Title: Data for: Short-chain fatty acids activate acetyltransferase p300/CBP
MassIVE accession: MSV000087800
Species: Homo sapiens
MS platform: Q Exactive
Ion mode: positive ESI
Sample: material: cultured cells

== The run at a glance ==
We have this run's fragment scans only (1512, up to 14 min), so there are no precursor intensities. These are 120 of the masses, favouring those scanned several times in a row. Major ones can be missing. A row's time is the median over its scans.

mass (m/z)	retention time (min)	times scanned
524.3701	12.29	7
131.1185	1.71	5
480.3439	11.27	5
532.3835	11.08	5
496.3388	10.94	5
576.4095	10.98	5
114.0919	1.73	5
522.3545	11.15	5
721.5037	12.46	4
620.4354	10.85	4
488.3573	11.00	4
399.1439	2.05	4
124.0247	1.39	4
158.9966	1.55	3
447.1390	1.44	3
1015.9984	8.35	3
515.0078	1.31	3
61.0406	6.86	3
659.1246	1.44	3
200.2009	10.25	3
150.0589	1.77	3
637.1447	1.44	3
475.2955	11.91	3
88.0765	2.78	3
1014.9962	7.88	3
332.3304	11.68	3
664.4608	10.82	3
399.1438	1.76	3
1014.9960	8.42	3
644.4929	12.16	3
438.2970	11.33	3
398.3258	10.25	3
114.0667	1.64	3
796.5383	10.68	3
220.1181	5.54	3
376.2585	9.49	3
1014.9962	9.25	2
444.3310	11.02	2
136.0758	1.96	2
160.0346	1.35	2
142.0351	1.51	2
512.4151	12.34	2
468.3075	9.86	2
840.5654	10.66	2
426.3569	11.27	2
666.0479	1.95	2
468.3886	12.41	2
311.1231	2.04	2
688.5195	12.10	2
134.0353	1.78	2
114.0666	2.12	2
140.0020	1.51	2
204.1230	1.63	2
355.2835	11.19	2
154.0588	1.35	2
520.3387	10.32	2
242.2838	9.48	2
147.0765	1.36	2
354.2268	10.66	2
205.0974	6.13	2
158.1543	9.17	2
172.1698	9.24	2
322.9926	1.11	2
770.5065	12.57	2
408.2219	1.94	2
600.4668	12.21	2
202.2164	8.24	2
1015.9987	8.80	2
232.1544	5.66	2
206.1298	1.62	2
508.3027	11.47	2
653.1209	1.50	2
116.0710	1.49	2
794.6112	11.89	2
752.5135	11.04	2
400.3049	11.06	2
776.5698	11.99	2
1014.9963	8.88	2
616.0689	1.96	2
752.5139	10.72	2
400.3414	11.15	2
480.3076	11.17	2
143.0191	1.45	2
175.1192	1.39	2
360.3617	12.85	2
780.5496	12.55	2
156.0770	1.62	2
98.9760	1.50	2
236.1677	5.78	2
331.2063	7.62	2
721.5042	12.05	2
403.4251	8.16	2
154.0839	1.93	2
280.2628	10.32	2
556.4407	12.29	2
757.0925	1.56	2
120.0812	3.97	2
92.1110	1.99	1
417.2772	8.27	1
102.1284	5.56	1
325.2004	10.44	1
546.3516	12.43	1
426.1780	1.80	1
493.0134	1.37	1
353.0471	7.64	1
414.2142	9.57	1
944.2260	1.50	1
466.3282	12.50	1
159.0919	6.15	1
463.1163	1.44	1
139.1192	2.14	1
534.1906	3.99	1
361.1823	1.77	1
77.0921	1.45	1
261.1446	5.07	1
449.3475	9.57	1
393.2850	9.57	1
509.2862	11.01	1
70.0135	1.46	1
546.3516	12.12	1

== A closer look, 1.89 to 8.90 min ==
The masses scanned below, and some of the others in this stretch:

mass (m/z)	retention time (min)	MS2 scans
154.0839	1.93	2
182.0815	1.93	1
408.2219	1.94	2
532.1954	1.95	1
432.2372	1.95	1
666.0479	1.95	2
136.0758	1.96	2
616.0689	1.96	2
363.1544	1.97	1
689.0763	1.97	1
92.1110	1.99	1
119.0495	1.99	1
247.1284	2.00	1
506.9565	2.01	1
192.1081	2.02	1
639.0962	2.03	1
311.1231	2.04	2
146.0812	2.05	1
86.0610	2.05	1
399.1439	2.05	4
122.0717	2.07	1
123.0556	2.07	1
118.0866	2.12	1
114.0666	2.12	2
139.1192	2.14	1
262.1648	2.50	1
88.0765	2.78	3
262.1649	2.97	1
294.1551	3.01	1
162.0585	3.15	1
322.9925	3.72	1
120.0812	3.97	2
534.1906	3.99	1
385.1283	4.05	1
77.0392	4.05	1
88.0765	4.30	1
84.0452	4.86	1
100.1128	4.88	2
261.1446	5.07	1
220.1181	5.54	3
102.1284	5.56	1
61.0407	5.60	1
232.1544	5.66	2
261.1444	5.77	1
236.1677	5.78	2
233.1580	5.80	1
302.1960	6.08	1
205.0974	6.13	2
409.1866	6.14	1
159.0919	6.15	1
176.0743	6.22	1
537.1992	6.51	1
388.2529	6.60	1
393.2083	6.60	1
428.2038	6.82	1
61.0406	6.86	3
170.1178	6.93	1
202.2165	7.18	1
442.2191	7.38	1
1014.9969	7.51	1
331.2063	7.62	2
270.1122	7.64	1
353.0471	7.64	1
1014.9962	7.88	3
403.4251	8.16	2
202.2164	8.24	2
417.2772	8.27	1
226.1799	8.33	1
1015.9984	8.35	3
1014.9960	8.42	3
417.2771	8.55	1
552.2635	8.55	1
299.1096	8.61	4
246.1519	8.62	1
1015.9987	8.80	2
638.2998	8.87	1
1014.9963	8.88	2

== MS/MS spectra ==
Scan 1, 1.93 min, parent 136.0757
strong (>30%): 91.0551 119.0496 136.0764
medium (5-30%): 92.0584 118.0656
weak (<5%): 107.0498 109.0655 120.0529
Composition C8H10NO+; not identified further. Possibly formed in the source. (p = 1.00).
Annotated peaks: 91.0551: C7H7+ loss of CH3NO; 118.0656: C8H8N+ loss of H2O; 119.0496: C8H7O+ loss of NH3; 136.0764: C8H10NO+ precursor

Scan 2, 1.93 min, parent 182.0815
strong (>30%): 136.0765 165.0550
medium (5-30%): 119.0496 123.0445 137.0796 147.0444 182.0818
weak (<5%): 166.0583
[M+H]+, C9H11NO3, c1(CC(N)C(=O)O)ccc(O)cc1, Tyrosine [level 2]. (Organic acids and derivatives / Carboxylic acids and derivatives).
Annotated peaks: 119.0496: C8H7O+ loss of CH5NO2; 123.0445: C7H7O2+ loss of C2H5NO; 136.0765: C8H10NO+ loss of CH2O2; 147.0444: C9H7O2+ loss of H2O + NH3; 165.0550: C9H9O3+ loss of NH3; 182.0818: C9H12NO3+ precursor

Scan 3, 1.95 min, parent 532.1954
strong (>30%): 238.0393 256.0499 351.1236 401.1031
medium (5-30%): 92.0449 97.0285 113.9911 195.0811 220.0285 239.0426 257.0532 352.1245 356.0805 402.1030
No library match. Candidate ion formulas, none certain: C22H34N3O10S+ 0.10.

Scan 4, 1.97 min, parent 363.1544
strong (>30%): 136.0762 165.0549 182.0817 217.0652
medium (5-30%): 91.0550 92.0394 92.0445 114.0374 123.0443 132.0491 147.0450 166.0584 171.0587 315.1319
Elutes with scan 2, and the two masses fit one molecule, C9H11NO3, as [M+H]+ there and [2M+H]+ here. The ion is then C18H23N2O6+.
Annotated peaks: 91.0550: C7H7+; 123.0443: C7H7O2+; 136.0762: C8H10NO+; 147.0450: C9H7O2+; 165.0549: C9H9O3+; 182.0817: C9H12NO3+; 217.0652: C16H9O+

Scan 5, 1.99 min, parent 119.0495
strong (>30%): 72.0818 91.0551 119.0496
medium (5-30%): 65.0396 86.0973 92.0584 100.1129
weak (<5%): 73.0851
Composition C8H7O+; not identified further. Possibly formed in the source. (p = 0.99).
Annotated peaks: 65.0396: C5H5+ loss of C3H2O; 91.0551: C7H7+ loss of CO; 119.0496: C8H7O+ precursor

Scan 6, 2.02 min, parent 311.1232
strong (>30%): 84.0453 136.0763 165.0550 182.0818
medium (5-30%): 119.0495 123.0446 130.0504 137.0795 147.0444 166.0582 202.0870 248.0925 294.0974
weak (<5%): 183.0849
Neutral formula C14H18N2O6 ([M+H]+); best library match Glutamyltyrosine, SMILES C(O)(CCC(N)C(=O)O)=NC(Cc1ccc(O)cc1)C(=O)O. (Organic acids and derivatives > Carboxylic acids and derivatives).
Annotated peaks: 84.0453: C4H6NO+; 119.0495: C8H7O+; 123.0446: C7H7O2+; 130.0504: C5H8NO3+; 136.0763: C8H10NO+ tyrosine immonium; 147.0444: C9H7O2+; 165.0550: C9H9O3+; 182.0818: C9H12NO3+; 202.0870: C12H12NO2+; 248.0925: C13H14NO4+ loss of CH5NO2; 294.0974: C14H16NO6+ loss of NH3

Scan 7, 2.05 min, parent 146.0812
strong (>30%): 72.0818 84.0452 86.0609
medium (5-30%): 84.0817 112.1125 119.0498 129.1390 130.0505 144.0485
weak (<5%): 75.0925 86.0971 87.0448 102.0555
C6H12NO3+; most likely C6H11NO3 as [M+H]+. No structure assigned. (p = 0.93).
Annotated peaks: 72.0818: C4H10N+ loss of C2H2O3; 84.0452: C4H6NO+ loss of C2H6O2; 84.0817: C5H10N+ loss of CH2O3; 86.0609: C4H8NO+ loss of C2H4O2; 87.0448: C4H7O2+ loss of C2H5NO; 102.0555: C4H8NO2+ loss of C2H4O; 130.0505: C5H8NO3+ loss of CH4
Candidates for C6H11NO3 [M+H]+, with the chance of each: 4-acetamidobutanoate, CC(=O)NCCCC(=O)O: 34%; something else: 66%

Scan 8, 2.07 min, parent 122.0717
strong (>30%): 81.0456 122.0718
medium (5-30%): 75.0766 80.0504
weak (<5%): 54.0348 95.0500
Composition C6H8N3+; not identified further. (p = 1.00).
Annotated peaks: 54.0348: C3H4N+ loss of C3H4N2; 80.0504: C5H6N+ loss of CH2N2; 81.0456: C4H5N2+ loss of C2H3N; 122.0718: C6H8N3+ precursor

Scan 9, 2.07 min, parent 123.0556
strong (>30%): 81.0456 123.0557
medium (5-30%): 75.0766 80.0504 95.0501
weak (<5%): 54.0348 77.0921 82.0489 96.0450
C6H7N2O+; most likely C6H6N2O as [M+H]+. No structure assigned. (p = 1.00).
Annotated peaks: 54.0348: C3H4N+ loss of C3H3NO; 80.0504: C5H6N+ loss of HNCO; 81.0456: C4H5N2+ loss of C2H2O; 96.0450: C5H6NO+ loss of HCN; 123.0557: C6H7N2O+ precursor
Candidates for C6H6N2O [M+H]+, with the chance of each: Nicotinamide, NC(=O)c1cccnc1: 39%; something else: 61%

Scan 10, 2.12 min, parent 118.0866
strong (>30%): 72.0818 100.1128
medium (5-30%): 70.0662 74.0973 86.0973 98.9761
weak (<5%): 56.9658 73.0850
Composition C5H12NO2+; not identified further. (p = 0.92).
Annotated peaks: 70.0662: C4H8N+ loss of CH4O2; 72.0818: C4H10N+ loss of CH2O2; 74.0973: C4H12N+ loss of CO2

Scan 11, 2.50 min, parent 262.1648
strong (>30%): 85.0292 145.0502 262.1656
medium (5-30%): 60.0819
[M+H]+ of CAR 5:0;O, C12H23NO5 (rule-based lipid annotation).
Annotated peaks: 60.0819: C3H10N+; 85.0292: C4H5O2+; 145.0502: C6H9O4+; 262.1656: C12H24NO5+ precursor

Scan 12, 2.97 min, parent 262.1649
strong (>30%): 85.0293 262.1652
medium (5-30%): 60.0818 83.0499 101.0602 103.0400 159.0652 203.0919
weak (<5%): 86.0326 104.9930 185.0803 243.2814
acylcarnitine; CAR 5:0;O; C12H23NO5; [M+H]+.
Annotated peaks: 60.0818: C3H10N+; 83.0499: C5H7O+; 85.0293: C4H5O2+; 101.0602: C5H9O2+; 103.0400: C4H7O3+; 159.0652: C7H11O4+; 203.0919: C9H15O5+ loss of C3H9N; 262.1652: C12H24NO5+ precursor

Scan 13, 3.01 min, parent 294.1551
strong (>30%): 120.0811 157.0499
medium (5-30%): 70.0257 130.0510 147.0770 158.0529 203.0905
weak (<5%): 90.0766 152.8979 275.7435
Composition C12H24NO7+; not identified further. (p = 1.00). Likely class: Carboxylic acids and derivatives.
Annotated peaks: 157.0499: C7H9O4+

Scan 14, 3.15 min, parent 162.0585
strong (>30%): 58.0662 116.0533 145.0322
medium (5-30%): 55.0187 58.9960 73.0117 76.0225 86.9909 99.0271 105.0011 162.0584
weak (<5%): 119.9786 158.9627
Composition C6H12NO2S+; not identified further. (p = 1.00). Likely class: Carboxylic acids and derivatives.
Annotated peaks: 55.0187: C3H3O+; 58.0662: C3H8N+; 58.9960: C2H3S+; 73.0117: C3H5S+ loss of C3H7NO2; 76.0225: C2H6NS+ loss of C4H6O2; 86.9909: C3H3OS+ loss of C3H9NO; 99.0271: C5H7S+ loss of CH5NO2; 105.0011: C3H5O2S+ loss of C3H7N; 116.0533: C5H10NS+ loss of CH2O2; 145.0322: C6H9O2S+ loss of NH3; 162.0584: C6H12NO2S+ precursor

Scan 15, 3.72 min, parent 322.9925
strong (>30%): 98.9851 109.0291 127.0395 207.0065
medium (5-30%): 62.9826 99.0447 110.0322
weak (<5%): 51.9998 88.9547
Composition C6H13O11P2+; not identified further. (p = 1.00). Likely class: Organooxygen compounds.
Annotated peaks: 98.9851: H4O4P+; 99.0447: C5H7O2+; 109.0291: C6H5O2+; 127.0395: C6H7O3+

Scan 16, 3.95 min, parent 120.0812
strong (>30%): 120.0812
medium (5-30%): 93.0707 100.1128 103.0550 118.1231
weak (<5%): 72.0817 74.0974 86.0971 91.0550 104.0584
Composition C8H10N+; not identified further. (p = 0.94).
Annotated peaks: 91.0550: C7H7+ loss of CH3N; 93.0707: C7H9+ loss of HCN; 103.0550: C8H7+ loss of NH3; 120.0812: C8H10N+ precursor

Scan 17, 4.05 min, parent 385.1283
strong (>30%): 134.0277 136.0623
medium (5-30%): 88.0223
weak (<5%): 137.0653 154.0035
Best structure, with high confidence: S-adenosylhomocysteine, Nc1ncnc2c1ncn2C1OC(CSCCC(N)C(=O)O)C(O)C1O (C14H20N6O5S, [M+H]+). (p = 0.91). Likely class: 5'-deoxyribonucleosides.
Annotated peaks: 88.0223: C3H6NS+; 134.0277: C4H8NO2S+; 136.0623: C5H6N5+ protonated adenine
Candidates for C14H20N6O5S [M+H]+, with the chance of each: S-adenosylhomocysteine, Nc1ncnc2c1ncn2C1OC(CSCCC(N)C(=O)O)C(O)C1O: 91%; something else: 9%

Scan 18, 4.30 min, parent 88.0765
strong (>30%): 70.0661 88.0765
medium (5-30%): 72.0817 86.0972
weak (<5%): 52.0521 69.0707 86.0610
Ion formula probably C4H10NO+. (p = 0.75).
Annotated peaks: 70.0661: C4H8N+ loss of H2O; 88.0765: C4H10NO+ precursor

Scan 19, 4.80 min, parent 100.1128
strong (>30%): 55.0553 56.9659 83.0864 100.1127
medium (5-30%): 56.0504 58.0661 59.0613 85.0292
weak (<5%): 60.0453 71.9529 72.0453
Composition C6H14N+; not identified further. (p = 1.00). Likely class: Organonitrogen compounds.
Annotated peaks: 55.0553: C4H7+ loss of C2H7N; 56.0504: C3H6N+ loss of C3H8; 58.0661: C3H8N+ loss of C3H6; 83.0864: C6H11+ loss of NH3; 100.1127: C6H14N+ precursor

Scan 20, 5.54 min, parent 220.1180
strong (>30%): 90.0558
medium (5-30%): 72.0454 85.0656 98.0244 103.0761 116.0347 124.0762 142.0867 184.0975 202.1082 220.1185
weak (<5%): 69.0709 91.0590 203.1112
pantothenic acid, C9H17NO5, [M+H]+, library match (level 2). SMILES CC(C)(CO)C(O)C(=O)NCCC(=O)O. Compound class: Organic oxygen compounds > Organooxygen compounds.
Annotated peaks: 69.0709: C5H9+; 72.0454: C3H6NO+; 85.0656: C5H9O+; 90.0558: C3H8NO2+; 98.0244: C4H4NO2+; 103.0761: C5H11O2+; 116.0347: C4H6NO3+; 124.0762: C7H10NO+; 142.0867: C7H12NO2+ loss of C2H6O3; 184.0975: C9H14NO3+ loss of 2 H2O; 202.1082: C9H16NO4+ loss of H2O; 220.1185: C9H18NO5+ precursor

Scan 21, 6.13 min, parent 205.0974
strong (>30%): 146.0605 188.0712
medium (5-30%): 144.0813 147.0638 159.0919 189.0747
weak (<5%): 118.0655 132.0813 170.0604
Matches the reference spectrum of Tryptophan. Formula C11H12N2O2, ion [M+H]+, structure NC(Cc1c[nH]c2ccccc12)C(=O)O. Could also be O=C(O)CNCc1c[nH]c2ccccc12. (Indoles and derivatives).
Annotated peaks: 118.0655: C8H8N+ loss of C3H5NO2; 132.0813: C9H10N+ loss of C2H3NO2; 144.0813: C10H10N+ loss of CH3NO2; 146.0605: C9H8NO+ loss of C2H5NO; 159.0919: C10H11N2+ loss of CH2O2; 170.0604: C11H8NO+ loss of H2O + NH3; 188.0712: C11H10NO2+ loss of NH3

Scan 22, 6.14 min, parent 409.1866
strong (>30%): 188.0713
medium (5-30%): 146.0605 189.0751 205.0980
Appears at about the same time as scan 21, and the two masses fit one molecule, C11H12N2O2, as [M+H]+ there and [2M+H]+ here. That would make the ion C22H25N4O4+.
Annotated peaks: 146.0605: C9H8NO+; 188.0713: C11H10NO2+; 205.0980: C11H13N2O2+

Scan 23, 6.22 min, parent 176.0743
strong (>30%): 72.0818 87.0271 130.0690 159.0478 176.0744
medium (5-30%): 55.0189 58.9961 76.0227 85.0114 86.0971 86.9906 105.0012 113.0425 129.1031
C7H14NO2S+; most likely C7H13NO2S as [M+H]+. No structure assigned. (p = 0.99). Likely class: Carboxylic acids and derivatives.
Annotated peaks: 55.0189: C3H3O+; 58.9961: C2H3S+; 72.0818: C4H10N+; 76.0227: C2H6NS+; 85.0114: C4H5S+ loss of C3H9NO2; 86.0971: C5H12N+ loss of C2H2O2S; 86.9906: C3H3OS+ loss of C4H11NO; 87.0271: C4H7S+ loss of C3H7NO2; 105.0012: C3H5O2S+ loss of C4H9N; 113.0425: C6H9S+ loss of CH5NO2; 130.0690: C6H12NS+ loss of CH2O2; 159.0478: C7H11O2S+ loss of NH3; 176.0744: C7H14NO2S+ precursor
Candidates for C7H13NO2S [M+H]+, with the chance of each: 2-propyl-1,3-thiazolidine-4-carboxylic acid, CCCC1NC(C(=O)O)CS1: 42%; 2-propan-2-yl-1,3-thiazolidine-4-carboxylic acid, CC(C)C1NC(C(=O)O)CS1: 15%; something else: 43%

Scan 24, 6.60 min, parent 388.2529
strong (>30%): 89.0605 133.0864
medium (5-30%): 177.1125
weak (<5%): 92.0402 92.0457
Best structure, with high confidence: Octaethylene glycol, OCCOCCOCCOCCOCCOCCOCCOCCO (C16H34O9, [M+NH4]+). (p = 0.91). Likely class: Organooxygen compounds.
Annotated peaks: 89.0605: C4H9O2+; 133.0864: C6H13O3+; 177.1125: C8H17O4+
Candidates for C16H34O9 [M+NH4]+, with the chance of each: Octaethylene glycol, OCCOCCOCCOCCOCCOCCOCCOCCO: 91%; something else: 9%

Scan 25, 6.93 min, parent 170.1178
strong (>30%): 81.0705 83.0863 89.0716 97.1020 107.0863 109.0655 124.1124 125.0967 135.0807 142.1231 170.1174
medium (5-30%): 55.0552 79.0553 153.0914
Composition C9H16NO2+; not identified further. (p = 1.00).
Annotated peaks: 55.0552: C4H7+; 79.0553: C6H7+ loss of C3H9NO2; 81.0705: C6H9+ loss of C3H7NO2; 83.0863: C6H11+ loss of C3H5NO2; 97.1020: C7H13+ loss of C2H3NO2; 107.0863: C8H11+ loss of CH5NO2; 109.0655: C7H9O+ loss of C2H7NO; 124.1124: C8H14N+ loss of CH2O2; 125.0967: C8H13O+ loss of CH3NO; 135.0807: C9H11O+ loss of H2O + NH3; 142.1231: C8H16NO+ loss of CO; 153.0914: C9H13O2+ loss of NH3; 170.1174: C9H16NO2+ precursor
Candidates for C9H17NO3 [M+H-H2O]+, with the chance of each: 9-amino-9-oxononanoic acid, NC(=O)CCCCCCCC(=O)O: 10%; something else: 90%

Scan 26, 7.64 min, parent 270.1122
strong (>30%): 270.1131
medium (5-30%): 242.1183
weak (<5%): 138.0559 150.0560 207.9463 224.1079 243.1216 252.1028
C16H16NO3+; most likely C16H15NO3 as [M+H]+. No structure assigned. (p = 0.93).
Annotated peaks: 138.0559: C7H8NO2+; 150.0560: C8H8NO2+; 224.1079: C15H14NO+ loss of CH2O2; 242.1183: C15H16NO2+ loss of CO; 252.1028: C16H14NO2+ loss of H2O; 270.1131: C16H16NO3+ precursor

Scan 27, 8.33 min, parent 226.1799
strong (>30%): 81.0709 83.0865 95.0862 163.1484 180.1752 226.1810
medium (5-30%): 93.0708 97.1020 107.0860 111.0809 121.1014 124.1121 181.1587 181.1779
Composition C13H24NO2+; not identified further. (p = 1.00).
Annotated peaks: 81.0709: C6H9+; 83.0865: C6H11+; 93.0708: C7H9+; 95.0862: C7H11+; 97.1020: C7H13+; 107.0860: C8H11+; 111.0809: C7H11O+; 121.1014: C9H13+; 124.1121: C8H14N+; 163.1484: C12H19+ loss of CH5NO2; 180.1752: C12H22N+ loss of CH2O2; 181.1587: C12H21O+ loss of CH3NO; 226.1810: C13H24NO2+ precursor
Candidates, with the chance of each: 13-amino-13-oxotridecanoic acid, NC(=O)CCCCCCCCCCCC(=O)O as [M+H-H2O]+ (in silico): 9%; azacyclotetradecane-2,14-dione, O=C1CCCCCCCCCCCC(=O)N1 as [M+H]+: 3%; 12-(methylamino)-12-oxododecanoic acid, CNC(=O)CCCCCCCCCCC(=O)O as [M+H-H2O]+: 3%; something else: 85%

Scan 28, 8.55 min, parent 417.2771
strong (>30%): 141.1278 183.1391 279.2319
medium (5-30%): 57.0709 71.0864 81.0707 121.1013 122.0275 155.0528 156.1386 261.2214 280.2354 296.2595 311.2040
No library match. Candidate ion formulas, none certain: C21H41N2O4S+ 0.23. By mass alone: 121.1013 C9H13+, 81.0707 C6H9+, 71.0864 C5H11+, 57.0709 C4H9+.

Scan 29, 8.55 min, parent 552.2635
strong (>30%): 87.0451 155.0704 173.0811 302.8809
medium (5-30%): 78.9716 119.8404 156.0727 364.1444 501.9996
Tentatively CC(O)CC(=O)OC(C)CC(=O)OC(C)CC(=O)OC(C)CC(=O)OC(C)CC(=O)OC(C)CC(=O)O (C24H38O13, [M+NH4]+). (p = 0.64). Likely class: Carboxylic acids and derivatives.
Annotated peaks: 87.0451: C4H7O2+; 155.0704: C8H11O3+; 173.0811: C8H13O4+; 364.1444: C11H26NO12+
Candidates for C24H38O13 [M+NH4]+, with the chance of each: CC(O)CC(=O)OC(C)CC(=O)OC(C)CC(=O)OC(C)CC(=O)OC(C)CC(=O)OC(C)CC(=O)O: 64%; something else: 36%

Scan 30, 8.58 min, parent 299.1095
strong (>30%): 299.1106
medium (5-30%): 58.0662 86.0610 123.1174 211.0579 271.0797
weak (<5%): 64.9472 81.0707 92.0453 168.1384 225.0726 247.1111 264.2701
Tentatively Triethyl citrate, CCOC(=O)CC(O)(CC(=O)OCC)C(=O)OCC (C12H20O7, [M+Na]+). (p = 0.68). Likely class: Carboxylic acids and derivatives. A better scan would help confirm this.
Annotated peaks: 81.0707: C6H9+; 123.1174: C9H15+; 211.0579: C8H12NaO5+ loss of C4H8O2; 271.0797: C10H16NaO7+ loss of C2H4; 299.1106: C12H20NaO7+ precursor
Candidates for C12H20O7 [M+Na]+, with the chance of each: Triethyl citrate, CCOC(=O)CC(O)(CC(=O)OCC)C(=O)OCC: 68%; CCOC(=O)C(O)C1CCC(C(O)C(=O)OCC)O1: 4%; triethyl 1-hydroxypropane-1,2,3-tricarboxylate, CCOC(=O)CC(C(=O)OCC)C(O)C(=O)OCC: 3%; something else: 25%

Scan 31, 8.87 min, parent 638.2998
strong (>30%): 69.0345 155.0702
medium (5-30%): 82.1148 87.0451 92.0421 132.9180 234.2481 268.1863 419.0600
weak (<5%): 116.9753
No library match. Formula: undetermined. By mass alone: 87.0451 C4H7O2+, 69.0345 C4H5O+.

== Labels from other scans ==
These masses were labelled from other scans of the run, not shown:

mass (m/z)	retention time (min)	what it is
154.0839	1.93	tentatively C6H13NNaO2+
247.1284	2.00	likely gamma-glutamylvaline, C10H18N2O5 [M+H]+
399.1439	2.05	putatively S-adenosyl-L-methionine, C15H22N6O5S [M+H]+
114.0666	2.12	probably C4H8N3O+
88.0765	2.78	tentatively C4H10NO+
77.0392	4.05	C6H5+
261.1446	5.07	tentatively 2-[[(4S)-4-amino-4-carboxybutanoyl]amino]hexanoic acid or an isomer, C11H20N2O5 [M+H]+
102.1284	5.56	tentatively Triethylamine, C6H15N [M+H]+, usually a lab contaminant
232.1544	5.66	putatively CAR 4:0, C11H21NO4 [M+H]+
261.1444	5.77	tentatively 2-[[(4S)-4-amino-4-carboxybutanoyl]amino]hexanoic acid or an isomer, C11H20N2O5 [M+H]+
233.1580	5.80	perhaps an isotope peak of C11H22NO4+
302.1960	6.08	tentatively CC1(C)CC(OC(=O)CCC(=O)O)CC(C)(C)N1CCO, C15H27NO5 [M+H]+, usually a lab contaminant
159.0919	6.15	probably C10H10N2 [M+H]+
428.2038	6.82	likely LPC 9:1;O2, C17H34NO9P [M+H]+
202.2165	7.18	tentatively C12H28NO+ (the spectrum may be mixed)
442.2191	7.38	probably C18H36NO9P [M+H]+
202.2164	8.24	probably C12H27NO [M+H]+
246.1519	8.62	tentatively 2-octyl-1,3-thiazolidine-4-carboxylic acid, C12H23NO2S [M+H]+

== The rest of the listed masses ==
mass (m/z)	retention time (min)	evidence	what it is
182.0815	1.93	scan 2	putatively Tyrosine, C9H11NO3 [M+H]+
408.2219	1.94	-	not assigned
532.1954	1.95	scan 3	not assigned
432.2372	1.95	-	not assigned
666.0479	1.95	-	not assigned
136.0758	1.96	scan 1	C8H10NO+
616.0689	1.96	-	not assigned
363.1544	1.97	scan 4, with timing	probably [2M+H]+ of the molecule that gives 182.0815 (putatively Tyrosine)
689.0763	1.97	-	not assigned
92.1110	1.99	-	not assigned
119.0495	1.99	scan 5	C8H7O+
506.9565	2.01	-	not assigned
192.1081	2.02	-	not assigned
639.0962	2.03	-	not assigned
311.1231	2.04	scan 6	putatively Glutamyltyrosine, C14H18N2O6 [M+H]+
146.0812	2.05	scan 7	probably C6H11NO3 [M+H]+
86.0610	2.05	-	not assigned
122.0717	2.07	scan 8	C6H8N3+
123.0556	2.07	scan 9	probably C6H6N2O [M+H]+
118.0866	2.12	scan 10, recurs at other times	C5H12NO2+ (perhaps background, or a peak's tail)
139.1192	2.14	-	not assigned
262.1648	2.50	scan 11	CAR 5:0;O, C12H23NO5 [M+H]+
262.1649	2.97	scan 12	CAR 5:0;O, C12H23NO5 [M+H]+
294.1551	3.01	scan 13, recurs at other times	C12H24NO7+ (perhaps background, or a peak's tail)
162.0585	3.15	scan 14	C6H12NO2S+
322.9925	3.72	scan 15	C6H13O11P2+
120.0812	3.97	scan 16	C8H10N+
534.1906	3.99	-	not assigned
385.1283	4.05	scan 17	S-adenosylhomocysteine, C14H20N6O5S [M+H]+
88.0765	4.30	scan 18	tentatively C4H10NO+
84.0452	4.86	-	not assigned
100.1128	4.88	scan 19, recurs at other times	C6H14N+ (perhaps background, or a peak's tail)
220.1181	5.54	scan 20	putatively pantothenic acid, C9H17NO5 [M+H]+
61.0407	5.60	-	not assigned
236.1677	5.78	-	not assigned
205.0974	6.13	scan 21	putatively Tryptophan or an isomer, C11H12N2O2 [M+H]+
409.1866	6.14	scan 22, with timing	probably [2M+H]+ of the molecule that gives 205.0974 (putatively Tryptophan or an isomer)
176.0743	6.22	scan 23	probably C7H13NO2S [M+H]+
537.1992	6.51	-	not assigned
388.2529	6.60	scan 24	Octaethylene glycol, C16H34O9 [M+NH4]+, usually a lab contaminant
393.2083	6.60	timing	probably [M+Na]+ of the molecule that gives 388.2529 (Octaethylene glycol), usually a lab contaminant
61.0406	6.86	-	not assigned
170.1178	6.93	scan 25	C9H16NO2+
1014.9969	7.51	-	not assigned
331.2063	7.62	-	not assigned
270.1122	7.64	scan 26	probably C16H15NO3 [M+H]+
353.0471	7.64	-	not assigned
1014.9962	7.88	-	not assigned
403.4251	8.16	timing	probably [2M+H]+ of the molecule that gives 202.2164 (C12H27NO)
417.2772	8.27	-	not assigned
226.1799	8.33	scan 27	C13H24NO2+
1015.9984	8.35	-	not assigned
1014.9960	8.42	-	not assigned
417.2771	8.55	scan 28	not assigned
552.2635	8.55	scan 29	tentatively CC(O)CC(=O)OC(C)CC(=O)OC(C)CC(=O)OC(C)CC(=O)OC(C)CC(=O)OC(C)CC(=O)O, C24H38O13 [M+NH4]+, usually a lab contaminant
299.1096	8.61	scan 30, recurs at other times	tentatively Triethyl citrate, C12H20O7 [M+Na]+, usually a lab contaminant (perhaps background, or a peak's tail)
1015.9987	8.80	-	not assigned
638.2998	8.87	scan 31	not assigned
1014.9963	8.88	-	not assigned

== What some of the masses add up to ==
- At 1.93 min, 2 masses probably come from one molecule, putatively Tyrosine (C9H11NO3): 182.0815 [M+H]+ and 363.1544 [2M+H]+.
- At 6.13 min, 2 masses probably come from one molecule, putatively Tryptophan or an isomer (C11H12N2O2): 205.0974 [M+H]+ and 409.1866 [2M+H]+.
- At 6.60 min, 2 masses probably come from one molecule, Octaethylene glycol (C16H34O9), usually a lab contaminant: 388.2529 [M+NH4]+ and 393.2083 [M+Na]+.
- At 8.24 min, 2 masses probably come from one molecule, C12H27NO: 202.2164 [M+H]+ and 403.4251 [2M+H]+.